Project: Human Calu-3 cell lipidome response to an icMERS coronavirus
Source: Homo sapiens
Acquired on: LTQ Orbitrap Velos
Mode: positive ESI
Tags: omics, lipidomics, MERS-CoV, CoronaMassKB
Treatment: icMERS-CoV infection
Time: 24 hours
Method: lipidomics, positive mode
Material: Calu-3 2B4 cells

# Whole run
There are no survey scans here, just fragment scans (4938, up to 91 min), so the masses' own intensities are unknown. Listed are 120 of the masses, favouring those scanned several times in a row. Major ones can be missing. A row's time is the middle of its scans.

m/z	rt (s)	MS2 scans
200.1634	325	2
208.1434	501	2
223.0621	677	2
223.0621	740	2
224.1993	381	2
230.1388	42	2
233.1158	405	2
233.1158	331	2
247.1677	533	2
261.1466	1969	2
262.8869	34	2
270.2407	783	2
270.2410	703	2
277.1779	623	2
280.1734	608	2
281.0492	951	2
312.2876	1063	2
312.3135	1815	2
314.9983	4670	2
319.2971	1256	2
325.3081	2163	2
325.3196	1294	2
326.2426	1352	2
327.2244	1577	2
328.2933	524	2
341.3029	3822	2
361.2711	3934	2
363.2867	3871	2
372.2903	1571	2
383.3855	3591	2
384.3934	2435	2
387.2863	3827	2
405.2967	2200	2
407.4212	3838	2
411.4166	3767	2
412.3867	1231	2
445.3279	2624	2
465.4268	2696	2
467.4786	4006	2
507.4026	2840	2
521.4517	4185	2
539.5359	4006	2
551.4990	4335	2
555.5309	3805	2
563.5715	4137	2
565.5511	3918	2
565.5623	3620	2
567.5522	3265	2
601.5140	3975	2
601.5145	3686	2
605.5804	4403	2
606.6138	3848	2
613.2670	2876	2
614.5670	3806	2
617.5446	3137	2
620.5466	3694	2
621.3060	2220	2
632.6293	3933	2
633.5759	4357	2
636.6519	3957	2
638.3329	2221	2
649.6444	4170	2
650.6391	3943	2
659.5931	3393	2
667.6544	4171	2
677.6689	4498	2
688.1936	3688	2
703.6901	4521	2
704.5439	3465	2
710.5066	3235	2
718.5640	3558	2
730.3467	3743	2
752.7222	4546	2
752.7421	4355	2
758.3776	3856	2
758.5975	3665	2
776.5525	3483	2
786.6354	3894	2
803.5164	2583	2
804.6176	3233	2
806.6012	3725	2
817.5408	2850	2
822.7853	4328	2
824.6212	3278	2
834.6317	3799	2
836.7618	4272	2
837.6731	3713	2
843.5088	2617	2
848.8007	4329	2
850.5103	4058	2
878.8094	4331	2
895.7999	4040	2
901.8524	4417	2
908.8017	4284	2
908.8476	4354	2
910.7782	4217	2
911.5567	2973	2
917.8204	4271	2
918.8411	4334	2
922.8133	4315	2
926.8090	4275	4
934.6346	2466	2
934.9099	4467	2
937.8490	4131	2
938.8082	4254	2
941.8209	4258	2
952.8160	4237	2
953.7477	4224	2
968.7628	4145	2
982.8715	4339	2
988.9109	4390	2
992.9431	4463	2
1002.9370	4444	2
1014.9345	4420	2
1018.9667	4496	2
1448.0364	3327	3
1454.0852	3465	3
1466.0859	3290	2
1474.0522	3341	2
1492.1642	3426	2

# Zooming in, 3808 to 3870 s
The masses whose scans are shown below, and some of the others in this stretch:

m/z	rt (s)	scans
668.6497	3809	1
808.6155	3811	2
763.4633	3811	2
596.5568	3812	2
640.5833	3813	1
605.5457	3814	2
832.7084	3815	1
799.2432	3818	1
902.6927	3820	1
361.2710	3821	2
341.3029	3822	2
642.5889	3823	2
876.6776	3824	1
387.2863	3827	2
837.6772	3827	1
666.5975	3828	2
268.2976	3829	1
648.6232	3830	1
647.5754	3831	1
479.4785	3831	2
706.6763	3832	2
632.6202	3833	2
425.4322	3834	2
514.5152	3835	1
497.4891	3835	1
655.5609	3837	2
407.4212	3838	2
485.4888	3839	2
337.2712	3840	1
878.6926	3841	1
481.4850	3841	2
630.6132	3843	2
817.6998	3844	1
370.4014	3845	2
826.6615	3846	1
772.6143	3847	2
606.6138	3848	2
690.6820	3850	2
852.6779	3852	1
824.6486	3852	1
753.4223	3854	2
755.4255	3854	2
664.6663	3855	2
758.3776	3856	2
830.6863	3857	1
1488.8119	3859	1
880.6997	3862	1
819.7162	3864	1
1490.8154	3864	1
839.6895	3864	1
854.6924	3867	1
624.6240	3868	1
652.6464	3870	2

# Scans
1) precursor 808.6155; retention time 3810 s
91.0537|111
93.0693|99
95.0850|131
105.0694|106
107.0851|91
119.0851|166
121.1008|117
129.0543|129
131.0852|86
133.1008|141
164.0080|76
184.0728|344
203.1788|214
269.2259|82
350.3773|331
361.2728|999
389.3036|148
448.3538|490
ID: The ion is C47H87NO7P+. (p = 0.99). Likely class: Glycerophospholipids.
Annotated peaks: 91.0537: C7H7+; 93.0693: C7H9+; 95.0850: C7H11+; 105.0694: C8H9+; 107.0851: C8H11+; 119.0851: C9H11+; 121.1008: C9H13+; 129.0543: C6H9O3+; 131.0852: C10H11+; 133.1008: C10H13+; 184.0728: C5H15NO4P+; 203.1788: C15H23+; 269.2259: C20H29+; 350.3773: C24H48N+; 361.2728: C23H37O3+; 389.3036: C25H41O3+; 448.3538: C24H51NO4P+

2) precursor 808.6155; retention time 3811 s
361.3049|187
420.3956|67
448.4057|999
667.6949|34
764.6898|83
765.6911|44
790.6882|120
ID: The ion is C47H87NO7P+. This scan alone may not settle the call. (p = 0.97)

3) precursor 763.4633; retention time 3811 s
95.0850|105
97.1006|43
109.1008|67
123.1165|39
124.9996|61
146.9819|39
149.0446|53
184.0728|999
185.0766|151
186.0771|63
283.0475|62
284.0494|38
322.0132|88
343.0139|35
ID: Low-mass fragments fit 109.1008 C8H13+, 95.0850 C7H11+. No formula scored well. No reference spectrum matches.

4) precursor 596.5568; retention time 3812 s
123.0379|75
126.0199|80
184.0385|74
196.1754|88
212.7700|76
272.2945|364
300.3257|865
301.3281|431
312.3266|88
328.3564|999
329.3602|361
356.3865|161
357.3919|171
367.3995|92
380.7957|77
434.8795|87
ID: Best ion formula, uncertain: C37H74NO4+. (p = 0.83).
Annotated peaks: 272.2945: C17H38NO+; 300.3257: C19H42NO+; 328.3564: C21H46NO+; 356.3865: C23H50NO+

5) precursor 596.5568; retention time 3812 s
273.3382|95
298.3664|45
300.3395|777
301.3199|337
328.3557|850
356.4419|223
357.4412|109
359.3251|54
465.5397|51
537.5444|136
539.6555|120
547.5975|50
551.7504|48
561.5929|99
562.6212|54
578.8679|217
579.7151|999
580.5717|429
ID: Best ion formula, uncertain: C37H74NO4+.

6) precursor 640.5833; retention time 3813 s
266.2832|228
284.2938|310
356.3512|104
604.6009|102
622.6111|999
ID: The ion is C39H78NO5+. Some main peaks are unassigned, so the spectrum may be mixed.

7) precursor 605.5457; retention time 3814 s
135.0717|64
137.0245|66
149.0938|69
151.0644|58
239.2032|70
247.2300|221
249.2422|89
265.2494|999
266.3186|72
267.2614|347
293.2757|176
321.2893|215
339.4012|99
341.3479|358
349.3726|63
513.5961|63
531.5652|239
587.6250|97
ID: Best ion formula, uncertain: C39H73O4+.

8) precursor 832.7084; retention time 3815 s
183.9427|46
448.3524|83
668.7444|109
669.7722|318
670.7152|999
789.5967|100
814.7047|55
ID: Best ion formula, uncertain: C48H96NO9+. The selected precursor is its M+2 isotope peak.

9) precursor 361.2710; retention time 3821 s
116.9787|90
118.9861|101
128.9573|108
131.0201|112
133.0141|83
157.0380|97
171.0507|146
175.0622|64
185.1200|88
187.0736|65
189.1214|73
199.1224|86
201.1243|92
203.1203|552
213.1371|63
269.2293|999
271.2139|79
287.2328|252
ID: Ion C23H37O3+, likely [M+H]+ of C23H36O3; structure open. Some main peaks are unassigned, so the spectrum may be mixed.

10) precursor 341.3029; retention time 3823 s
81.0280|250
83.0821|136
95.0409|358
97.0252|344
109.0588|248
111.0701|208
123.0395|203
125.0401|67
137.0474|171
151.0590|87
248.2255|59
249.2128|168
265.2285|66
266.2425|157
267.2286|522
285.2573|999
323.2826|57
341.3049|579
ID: Best ion formula, uncertain: C21H41O3+. Some main peaks are unassigned, so the spectrum may be mixed.

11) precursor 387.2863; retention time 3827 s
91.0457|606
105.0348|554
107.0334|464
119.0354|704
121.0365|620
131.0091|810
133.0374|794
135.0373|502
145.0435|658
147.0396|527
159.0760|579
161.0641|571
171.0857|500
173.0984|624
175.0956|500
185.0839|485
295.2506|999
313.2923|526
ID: The ion is C25H39O3+. This scan alone may not settle the call. Some main peaks are unassigned, so the spectrum may be mixed.

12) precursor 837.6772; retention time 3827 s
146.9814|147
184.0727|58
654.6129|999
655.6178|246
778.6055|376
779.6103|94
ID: Ion C47H95N2NaO6P+, likely [M+Na]+ of C47H95N2O6P; structure open. (p = 0.99). Likely class: Sphingolipids.
Annotated peaks: 146.9814: C2H5NaO4P+; 654.6129: C42H81NNaO2+; 778.6055: C44H86NNaO6P+ (C3H9N lost)

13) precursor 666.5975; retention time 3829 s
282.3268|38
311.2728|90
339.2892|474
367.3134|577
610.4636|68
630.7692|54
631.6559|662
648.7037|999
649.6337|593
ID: Best ion formula, uncertain: C41H80NO5+. Some main peaks are unassigned, so the spectrum may be mixed.

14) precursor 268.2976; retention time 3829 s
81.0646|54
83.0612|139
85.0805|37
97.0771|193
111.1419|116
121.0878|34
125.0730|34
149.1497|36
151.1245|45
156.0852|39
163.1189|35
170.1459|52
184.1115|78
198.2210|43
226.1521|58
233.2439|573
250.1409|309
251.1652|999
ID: Best ion formula, uncertain: C18H38N+. Possibly formed in the source. Some main peaks are unassigned, so the spectrum may be mixed.

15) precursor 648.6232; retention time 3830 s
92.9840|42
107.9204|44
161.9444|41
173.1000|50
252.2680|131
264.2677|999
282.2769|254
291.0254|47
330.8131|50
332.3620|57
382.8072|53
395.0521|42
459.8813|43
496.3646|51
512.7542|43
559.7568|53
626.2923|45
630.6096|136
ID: Lipid: Cer 18:1;O2/24:1 (C42H81NO3, [M+H]+).
Annotated peaks: 252.2680: C17H34N+; 264.2677: C18H34N+; 282.2769: C18H36NO+

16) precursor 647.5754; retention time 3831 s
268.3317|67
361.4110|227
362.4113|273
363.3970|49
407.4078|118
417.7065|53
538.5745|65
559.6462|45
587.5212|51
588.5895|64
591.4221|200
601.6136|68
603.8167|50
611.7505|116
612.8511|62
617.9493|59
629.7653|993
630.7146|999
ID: Reads as inorganic or metal-containing ion. (p = 0.65)

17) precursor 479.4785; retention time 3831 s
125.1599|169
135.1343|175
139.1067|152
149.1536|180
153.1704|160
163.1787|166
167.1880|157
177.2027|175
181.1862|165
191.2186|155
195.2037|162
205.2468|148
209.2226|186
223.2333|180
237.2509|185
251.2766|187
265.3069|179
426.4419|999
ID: Best ion formula, uncertain: C32H63O2+. Some main peaks are unassigned, so the spectrum may be mixed.

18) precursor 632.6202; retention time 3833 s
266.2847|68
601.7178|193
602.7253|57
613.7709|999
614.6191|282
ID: Reads as inorganic or metal-containing ion. (p = 0.65)

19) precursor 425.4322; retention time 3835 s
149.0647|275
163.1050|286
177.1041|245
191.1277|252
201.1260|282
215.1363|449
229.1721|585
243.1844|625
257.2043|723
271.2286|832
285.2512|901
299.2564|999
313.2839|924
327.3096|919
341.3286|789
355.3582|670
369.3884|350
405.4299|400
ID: Best ion formula, uncertain: C28H57O2+. Some main peaks are unassigned, so the spectrum may be mixed.

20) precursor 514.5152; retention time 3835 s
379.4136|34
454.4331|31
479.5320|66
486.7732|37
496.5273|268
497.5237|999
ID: Best ion formula, uncertain: C32H68NO3+. This scan alone may not settle the call. Some main peaks are unassigned, so the spectrum may be mixed.

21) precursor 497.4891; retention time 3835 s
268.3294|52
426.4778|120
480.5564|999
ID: Best ion formula, uncertain: C32H65O3+. This scan alone may not settle the call.

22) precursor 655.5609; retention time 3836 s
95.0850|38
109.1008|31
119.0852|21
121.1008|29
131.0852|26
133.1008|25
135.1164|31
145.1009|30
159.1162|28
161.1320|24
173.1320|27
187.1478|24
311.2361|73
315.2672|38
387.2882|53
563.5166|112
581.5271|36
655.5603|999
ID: Best ion formula, uncertain: C43H75O4+. (p = 0.77).
Annotated peaks: 95.0850: C7H11+; 109.1008: C8H13+; 119.0852: C9H11+; 121.1008: C9H13+; 131.0852: C10H11+; 133.1008: C10H13+; 135.1164: C10H15+; 145.1009: C11H13+; 159.1162: C12H15+; 161.1320: C12H17+; 173.1320: C13H17+; 187.1478: C14H19+; 311.2361: C22H31O+; 315.2672: C22H35O+; 387.2882: C25H39O3+; 563.5166: C40H67O+ (C3H8O3 lost); 581.5271: C40H69O2+ (C3H6O2 lost); 655.5603: C43H75O4+ precursor

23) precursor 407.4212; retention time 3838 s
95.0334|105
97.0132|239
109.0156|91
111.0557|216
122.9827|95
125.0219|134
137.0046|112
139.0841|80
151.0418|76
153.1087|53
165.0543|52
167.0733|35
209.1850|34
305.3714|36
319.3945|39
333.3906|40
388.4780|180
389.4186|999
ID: The ion is C28H55O+. This scan alone may not settle the call. Some main peaks are unassigned, so the spectrum may be mixed.

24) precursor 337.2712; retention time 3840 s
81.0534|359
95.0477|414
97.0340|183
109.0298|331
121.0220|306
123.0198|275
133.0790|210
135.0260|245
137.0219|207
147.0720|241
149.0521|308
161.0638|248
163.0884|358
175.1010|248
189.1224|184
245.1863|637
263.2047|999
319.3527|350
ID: Best ion formula, uncertain: C21H37O3+. This scan alone may not settle the call. Some main peaks are unassigned, so the spectrum may be mixed.

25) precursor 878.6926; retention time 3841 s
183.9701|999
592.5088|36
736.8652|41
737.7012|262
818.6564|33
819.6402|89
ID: The ion is C52H97NO7P+. This ion alone may not settle the call. Some main peaks are unassigned, so the spectrum may be mixed.

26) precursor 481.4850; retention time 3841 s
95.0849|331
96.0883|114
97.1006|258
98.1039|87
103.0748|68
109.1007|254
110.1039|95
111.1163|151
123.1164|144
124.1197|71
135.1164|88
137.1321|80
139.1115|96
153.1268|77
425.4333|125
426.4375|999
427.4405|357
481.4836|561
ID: Low-mass fragments fit 153.1268 C10H17O+, 139.1115 C9H15O+, 137.1321 C10H17+, 135.1164 C10H15+, 123.1164 C9H15+, 111.1163 C8H15+, 109.1007 C8H13+, 97.1006 C7H13+, 95.0849 C7H11+. No formula scored well. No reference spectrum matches.

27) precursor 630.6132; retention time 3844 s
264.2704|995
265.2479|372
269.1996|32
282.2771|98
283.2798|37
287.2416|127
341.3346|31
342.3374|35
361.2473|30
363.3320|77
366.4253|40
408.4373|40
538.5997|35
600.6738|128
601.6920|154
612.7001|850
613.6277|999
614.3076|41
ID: Best ion formula, uncertain: C42H80NO2+. Some main peaks are unassigned, so the spectrum may be mixed.

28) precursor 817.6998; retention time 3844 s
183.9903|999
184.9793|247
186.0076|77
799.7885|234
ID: Best ion formula, uncertain: C47H96N2O6P+. The selected precursor is its M+2 isotope peak.

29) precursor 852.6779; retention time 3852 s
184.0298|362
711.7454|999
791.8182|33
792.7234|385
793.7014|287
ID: Best ion formula, uncertain: C50H95NO7P+. Some main peaks are unassigned, so the spectrum may be mixed.

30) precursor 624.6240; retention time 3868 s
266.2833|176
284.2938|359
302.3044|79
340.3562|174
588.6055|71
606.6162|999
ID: C40H81NO3, seen as [M+H]+: Cer 40:0;O2. Compound class: ceramide.
Annotated peaks: 266.2833: C18H36N+; 284.2938: C18H38NO+; 302.3044: C18H40NO2+; 340.3562: C22H46NO+; 588.6055: C40H78NO+ (2 H2O lost); 606.6162: C40H80NO2+ (H2O lost)

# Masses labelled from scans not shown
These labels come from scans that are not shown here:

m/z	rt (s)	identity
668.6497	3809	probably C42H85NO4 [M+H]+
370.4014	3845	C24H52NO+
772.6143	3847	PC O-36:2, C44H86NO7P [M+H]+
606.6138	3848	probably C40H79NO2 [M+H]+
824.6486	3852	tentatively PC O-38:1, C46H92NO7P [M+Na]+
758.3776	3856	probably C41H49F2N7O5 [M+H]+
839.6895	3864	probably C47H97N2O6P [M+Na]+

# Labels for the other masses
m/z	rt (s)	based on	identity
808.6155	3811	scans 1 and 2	C47H87NO7P+
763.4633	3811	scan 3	unlabelled
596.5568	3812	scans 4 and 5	tentatively C37H74NO4+
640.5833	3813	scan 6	probably C39H78NO5+ (the spectrum may be mixed)
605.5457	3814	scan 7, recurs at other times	tentatively C39H73O4+ (perhaps background, or a peak's tail)
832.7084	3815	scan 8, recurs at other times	perhaps an isotope peak of C48H96NO9+ (perhaps background, or a peak's tail)
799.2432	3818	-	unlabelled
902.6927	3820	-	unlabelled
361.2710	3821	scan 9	probably C23H36O3 [M+H]+ (the spectrum may be mixed)
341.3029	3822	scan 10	tentatively C21H41O3+ (the spectrum may be mixed)
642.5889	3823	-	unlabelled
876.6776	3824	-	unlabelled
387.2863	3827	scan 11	probably C25H39O3+ (the spectrum may be mixed)
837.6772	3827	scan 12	probably C47H95N2O6P [M+Na]+
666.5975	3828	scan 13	tentatively C41H80NO5+ (the spectrum may be mixed)
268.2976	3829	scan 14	tentatively C18H38N+ (the spectrum may be mixed)
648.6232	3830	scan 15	Cer 18:1;O2/24:1, C42H81NO3 [M+H]+
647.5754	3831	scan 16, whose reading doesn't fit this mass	unlabelled
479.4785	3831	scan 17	tentatively C32H63O2+ (the spectrum may be mixed)
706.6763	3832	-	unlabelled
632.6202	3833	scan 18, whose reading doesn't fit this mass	unlabelled
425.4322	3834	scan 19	tentatively C28H57O2+ (the spectrum may be mixed)
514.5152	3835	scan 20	tentatively C32H68NO3+ (the spectrum may be mixed)
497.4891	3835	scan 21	tentatively C32H65O3+
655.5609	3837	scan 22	tentatively C43H75O4+
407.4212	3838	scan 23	probably C28H55O+ (the spectrum may be mixed)
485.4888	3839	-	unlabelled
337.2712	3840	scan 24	tentatively C21H37O3+ (the spectrum may be mixed)
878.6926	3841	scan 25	probably C52H97NO7P+ (the spectrum may be mixed)
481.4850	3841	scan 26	unlabelled
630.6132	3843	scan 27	tentatively C42H80NO2+ (the spectrum may be mixed)
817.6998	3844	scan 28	perhaps an isotope peak of C47H96N2O6P+
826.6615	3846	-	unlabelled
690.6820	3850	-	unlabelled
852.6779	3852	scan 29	tentatively C50H95NO7P+ (the spectrum may be mixed)
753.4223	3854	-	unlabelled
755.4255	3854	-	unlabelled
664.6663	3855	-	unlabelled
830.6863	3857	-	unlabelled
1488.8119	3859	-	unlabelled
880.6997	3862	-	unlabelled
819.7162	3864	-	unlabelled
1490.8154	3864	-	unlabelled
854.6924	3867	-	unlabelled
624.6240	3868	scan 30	putatively Cer 40:0;O2, C40H81NO3 [M+H]+
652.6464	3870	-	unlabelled